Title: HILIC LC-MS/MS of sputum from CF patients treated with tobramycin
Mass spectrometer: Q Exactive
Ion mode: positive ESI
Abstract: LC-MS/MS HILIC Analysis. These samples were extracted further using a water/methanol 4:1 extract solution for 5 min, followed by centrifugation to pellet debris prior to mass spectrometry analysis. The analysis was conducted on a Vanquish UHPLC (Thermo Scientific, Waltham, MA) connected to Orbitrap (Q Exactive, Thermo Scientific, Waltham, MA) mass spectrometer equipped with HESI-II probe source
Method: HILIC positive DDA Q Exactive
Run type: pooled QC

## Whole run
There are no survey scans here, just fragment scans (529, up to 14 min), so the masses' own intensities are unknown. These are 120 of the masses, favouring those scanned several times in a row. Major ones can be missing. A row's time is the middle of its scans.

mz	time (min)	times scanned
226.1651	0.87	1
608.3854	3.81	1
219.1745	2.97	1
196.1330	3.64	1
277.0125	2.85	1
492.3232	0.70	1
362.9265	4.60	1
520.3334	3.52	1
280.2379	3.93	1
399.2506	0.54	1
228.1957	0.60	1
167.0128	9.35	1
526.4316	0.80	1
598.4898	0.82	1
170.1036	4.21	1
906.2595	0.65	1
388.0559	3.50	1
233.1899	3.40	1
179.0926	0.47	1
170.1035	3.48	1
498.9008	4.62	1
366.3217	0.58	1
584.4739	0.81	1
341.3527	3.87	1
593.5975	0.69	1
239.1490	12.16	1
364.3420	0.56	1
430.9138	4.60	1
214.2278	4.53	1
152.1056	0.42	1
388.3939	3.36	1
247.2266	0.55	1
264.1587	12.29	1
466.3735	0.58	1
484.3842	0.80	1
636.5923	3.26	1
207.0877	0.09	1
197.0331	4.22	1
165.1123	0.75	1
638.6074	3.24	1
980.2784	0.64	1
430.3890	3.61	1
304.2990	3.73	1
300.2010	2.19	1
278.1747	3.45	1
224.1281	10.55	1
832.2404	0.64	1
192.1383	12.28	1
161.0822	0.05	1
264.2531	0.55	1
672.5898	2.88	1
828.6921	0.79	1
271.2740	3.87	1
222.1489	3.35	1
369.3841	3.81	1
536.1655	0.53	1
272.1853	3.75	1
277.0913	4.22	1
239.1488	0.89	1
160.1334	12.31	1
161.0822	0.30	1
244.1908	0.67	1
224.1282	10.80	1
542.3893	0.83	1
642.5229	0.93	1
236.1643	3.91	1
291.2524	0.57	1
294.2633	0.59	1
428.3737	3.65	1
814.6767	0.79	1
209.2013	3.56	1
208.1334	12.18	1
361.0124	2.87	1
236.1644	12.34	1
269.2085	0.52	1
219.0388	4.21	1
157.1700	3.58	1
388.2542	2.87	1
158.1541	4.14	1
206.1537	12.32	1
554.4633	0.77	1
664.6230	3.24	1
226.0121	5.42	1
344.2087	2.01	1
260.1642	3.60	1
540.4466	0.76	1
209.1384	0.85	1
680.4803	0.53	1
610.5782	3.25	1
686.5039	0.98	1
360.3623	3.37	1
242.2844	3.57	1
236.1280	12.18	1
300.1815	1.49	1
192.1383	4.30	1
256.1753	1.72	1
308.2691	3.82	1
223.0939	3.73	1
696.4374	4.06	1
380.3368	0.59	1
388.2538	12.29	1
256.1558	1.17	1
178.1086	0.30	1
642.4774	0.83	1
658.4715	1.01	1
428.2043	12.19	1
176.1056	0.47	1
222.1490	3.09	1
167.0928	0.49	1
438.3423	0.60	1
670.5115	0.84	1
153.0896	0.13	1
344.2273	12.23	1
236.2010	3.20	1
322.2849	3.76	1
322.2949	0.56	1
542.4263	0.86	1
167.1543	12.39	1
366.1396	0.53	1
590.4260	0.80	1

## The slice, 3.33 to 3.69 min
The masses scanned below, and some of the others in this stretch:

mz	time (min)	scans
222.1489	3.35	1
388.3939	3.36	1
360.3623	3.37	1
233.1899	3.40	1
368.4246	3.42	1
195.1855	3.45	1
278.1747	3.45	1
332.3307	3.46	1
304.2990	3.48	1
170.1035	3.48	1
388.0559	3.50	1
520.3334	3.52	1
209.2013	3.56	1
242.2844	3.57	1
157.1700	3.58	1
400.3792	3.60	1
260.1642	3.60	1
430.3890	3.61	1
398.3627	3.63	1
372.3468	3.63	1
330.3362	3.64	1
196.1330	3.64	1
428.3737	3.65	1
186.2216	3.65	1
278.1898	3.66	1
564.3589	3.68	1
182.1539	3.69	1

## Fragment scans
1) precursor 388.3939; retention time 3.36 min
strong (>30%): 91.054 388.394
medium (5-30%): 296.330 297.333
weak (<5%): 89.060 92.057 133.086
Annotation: [M]+ of C27H50N: N-Benzyldimethylstearyl ammonium, CCCCCCCCCCCCCCCCCC[N+](C)(C)Cc1ccccc1, or an isomer much like it. Confidence 0.96.
Assigned peaks:
  91.054: C7H7+
  296.330: C20H42N+ (C7H8 lost)
  388.394: C27H50N+ (precursor)

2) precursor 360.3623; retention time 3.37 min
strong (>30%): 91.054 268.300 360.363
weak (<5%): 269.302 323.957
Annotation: [M]+ of C25H46N: Cetalkonium, CCCCCCCCCCCCCCCC[N+](C)(C)Cc1ccccc1, or an isomer much like it. Confidence 0.96. Likely class: Benzene and substituted derivatives.
Assigned peaks:
  91.054: C7H7+
  268.300: C18H38N+ (C7H8 lost)
  360.363: C25H46N+ (precursor)

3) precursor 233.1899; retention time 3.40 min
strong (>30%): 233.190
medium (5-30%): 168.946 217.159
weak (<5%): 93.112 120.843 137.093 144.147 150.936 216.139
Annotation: The ion is C16H25O+. This scan alone may not settle the call.

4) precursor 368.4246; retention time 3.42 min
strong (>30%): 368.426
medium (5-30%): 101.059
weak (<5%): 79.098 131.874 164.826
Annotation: Best ion formula, uncertain: C25H54N+.

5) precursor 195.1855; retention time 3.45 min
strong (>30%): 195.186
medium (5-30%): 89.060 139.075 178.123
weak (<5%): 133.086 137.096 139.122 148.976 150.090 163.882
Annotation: Mass differences fit C4H8 to 139.122. By mass alone: 139.122 C8H15N2+. No formula scored well. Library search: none.

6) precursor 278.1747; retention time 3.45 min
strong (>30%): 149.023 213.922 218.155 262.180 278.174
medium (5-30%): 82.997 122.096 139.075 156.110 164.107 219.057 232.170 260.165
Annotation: Best ion formula, uncertain: C16H24NO3+. Confidence 0.86.
Assigned peaks:
  122.096: C8H12N+
  139.075: C8H11O2+
  149.023: C8H5O3+
  164.107: C10H14NO+
  218.155: C14H20NO+ (C2H4O2 lost)
  232.170: C15H22NO+ (CH2O2 lost)
  260.165: C16H22NO2+ (H2O lost)
  278.174: C16H24NO3+ (precursor)

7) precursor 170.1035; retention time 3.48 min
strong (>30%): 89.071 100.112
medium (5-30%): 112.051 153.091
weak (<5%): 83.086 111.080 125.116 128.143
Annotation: By mass alone: 112.051 C4H6N3O+, 100.112 C6H14N+, 89.071 C3H9N2O+. No formula scored well. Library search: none.

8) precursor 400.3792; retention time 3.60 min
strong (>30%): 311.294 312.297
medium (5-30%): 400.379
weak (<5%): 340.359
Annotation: Tentatively 2-hydroxyethyl-dimethyl-(2-octadecanoyloxyethyl)azanium, CCCCCCCCCCCCCCCCCC(=O)OCC[N+](C)(C)CCO or a related isomer (C24H50NO3, [M]+). Confidence 0.59.
Assigned peaks:
  311.294: C20H39O2+ (C4H11NO lost)
  400.379: C24H50NO3+ (precursor)

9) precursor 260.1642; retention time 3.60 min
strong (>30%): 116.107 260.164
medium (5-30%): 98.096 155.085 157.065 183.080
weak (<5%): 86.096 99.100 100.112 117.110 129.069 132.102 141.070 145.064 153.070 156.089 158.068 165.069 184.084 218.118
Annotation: C16H22NO2+; most likely C16H21NO2 as [M+H]+. No structure assigned. Confidence 1.00. Likely class: Naphthalenes.
Assigned peaks:
  86.096: C5H12N+
  98.096: C6H12N+
  116.107: C6H14NO+
  129.069: C10H9+
  141.070: C11H9+
  155.085: C12H11+
  157.065: C11H9O+
  165.069: C13H9+
  183.080: C13H11O+
  218.118: C13H16NO2+ (C3H6 lost)
  260.164: C16H22NO2+ (precursor)

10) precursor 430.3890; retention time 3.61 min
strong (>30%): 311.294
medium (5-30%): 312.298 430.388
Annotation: Tentatively bis(2-hydroxyethyl)-methyl-(2-octadecanoyloxyethyl)azanium, CCCCCCCCCCCCCCCCCC(=O)OCC[N+](C)(CCO)CCO or a related isomer (C25H52NO4, [M]+). Confidence 0.62.
Assigned peaks:
  311.294: C20H39O2+
  430.388: C25H52NO4+ (precursor)

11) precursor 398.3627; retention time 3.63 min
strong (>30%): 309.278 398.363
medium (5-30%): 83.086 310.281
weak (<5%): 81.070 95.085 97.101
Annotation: The ion is C24H48NO3+. Confidence 1.00. Likely class: Fatty Acyls.
Assigned peaks:
  83.086: C6H11+
  309.278: C20H37O2+ (C4H11NO lost)
  398.363: C24H48NO3+ (precursor)
Chance of each structure for C24H48NO3 [M]+:
  0.46 CCCCCCCCC=CCCCCCCCC(=O)OCC[N+](C)(C)CCO
  0.54 not listed

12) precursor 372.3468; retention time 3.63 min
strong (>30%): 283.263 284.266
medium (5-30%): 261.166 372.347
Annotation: Likely 2-hexadecanoyloxyethyl-(2-hydroxyethyl)-dimethylazanium, CCCCCCCCCCCCCCCC(=O)OCC[N+](C)(C)CCO or a close isomer (C22H46NO3, [M]+). Confidence 0.82.
Assigned peaks:
  283.263: C18H35O2+ (C4H11NO lost)
  372.347: C22H46NO3+ (precursor)

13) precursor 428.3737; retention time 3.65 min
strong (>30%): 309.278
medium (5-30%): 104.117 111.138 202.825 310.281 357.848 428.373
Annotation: The ion is C25H50NO4+. Confidence 0.98.
Assigned peaks:
  309.278: C20H37O2+
  428.373: C25H50NO4+ (precursor)

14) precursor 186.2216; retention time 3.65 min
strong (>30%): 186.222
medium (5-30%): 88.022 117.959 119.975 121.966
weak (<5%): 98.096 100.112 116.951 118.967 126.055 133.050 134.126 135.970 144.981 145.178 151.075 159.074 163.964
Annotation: Best ion formula, uncertain: C12H28N+. This scan alone may not settle the call.

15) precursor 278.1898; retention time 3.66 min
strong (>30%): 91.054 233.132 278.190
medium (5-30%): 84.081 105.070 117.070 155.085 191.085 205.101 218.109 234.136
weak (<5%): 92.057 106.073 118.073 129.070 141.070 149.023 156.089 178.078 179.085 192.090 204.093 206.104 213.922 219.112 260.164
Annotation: The ion is C20H24N+. Confidence 1.00. Likely class: Dibenzocycloheptenes.
Assigned peaks:
  84.081: C5H10N+
  91.054: C7H7+
  105.070: C8H9+
  117.070: C9H9+
  129.070: C10H9+
  155.085: C12H11+
  179.085: C14H11+ (C6H13N lost)
  191.085: C15H11+ (C5H13N lost)
  205.101: C16H13+ (C4H11N lost)
  218.109: C17H14+•
  233.132: C18H17+ (C2H7N lost)
  278.190: C20H24N+ (precursor)

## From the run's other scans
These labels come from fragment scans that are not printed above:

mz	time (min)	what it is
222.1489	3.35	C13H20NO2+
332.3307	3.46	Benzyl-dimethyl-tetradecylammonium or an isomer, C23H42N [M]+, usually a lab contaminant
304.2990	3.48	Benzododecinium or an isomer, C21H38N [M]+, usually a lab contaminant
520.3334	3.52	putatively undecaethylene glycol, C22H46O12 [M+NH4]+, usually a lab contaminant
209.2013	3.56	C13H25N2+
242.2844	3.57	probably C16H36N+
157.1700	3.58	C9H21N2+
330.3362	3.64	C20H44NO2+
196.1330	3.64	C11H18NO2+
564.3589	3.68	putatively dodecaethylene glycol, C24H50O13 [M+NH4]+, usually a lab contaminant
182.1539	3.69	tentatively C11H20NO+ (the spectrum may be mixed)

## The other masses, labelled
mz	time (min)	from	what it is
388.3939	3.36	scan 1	N-Benzyldimethylstearyl ammonium or an isomer, C27H50N [M]+, usually a lab contaminant
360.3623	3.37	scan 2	Cetalkonium or an isomer, C25H46N [M]+, usually a lab contaminant
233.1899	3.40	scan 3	probably C16H25O+
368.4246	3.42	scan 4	tentatively C25H54N+
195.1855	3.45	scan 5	unassigned
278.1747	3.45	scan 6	tentatively C16H24NO3+
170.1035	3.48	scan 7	unassigned
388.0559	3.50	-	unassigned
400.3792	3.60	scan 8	tentatively 2-hydroxyethyl-dimethyl-(2-octadecanoyloxyethyl)azanium or an isomer, C24H50NO3 [M]+, usually a lab contaminant
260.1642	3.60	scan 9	probably C16H21NO2 [M+H]+
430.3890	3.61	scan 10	tentatively bis(2-hydroxyethyl)-methyl-(2-octadecanoyloxyethyl)azanium or an isomer, C25H52NO4 [M]+, usually a lab contaminant
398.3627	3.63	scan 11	C24H48NO3+
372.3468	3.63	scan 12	likely 2-hexadecanoyloxyethyl-(2-hydroxyethyl)-dimethylazanium or an isomer, C22H46NO3 [M]+
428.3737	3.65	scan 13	C25H50NO4+
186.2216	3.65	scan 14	tentatively C12H28N+
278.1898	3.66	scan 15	C20H24N+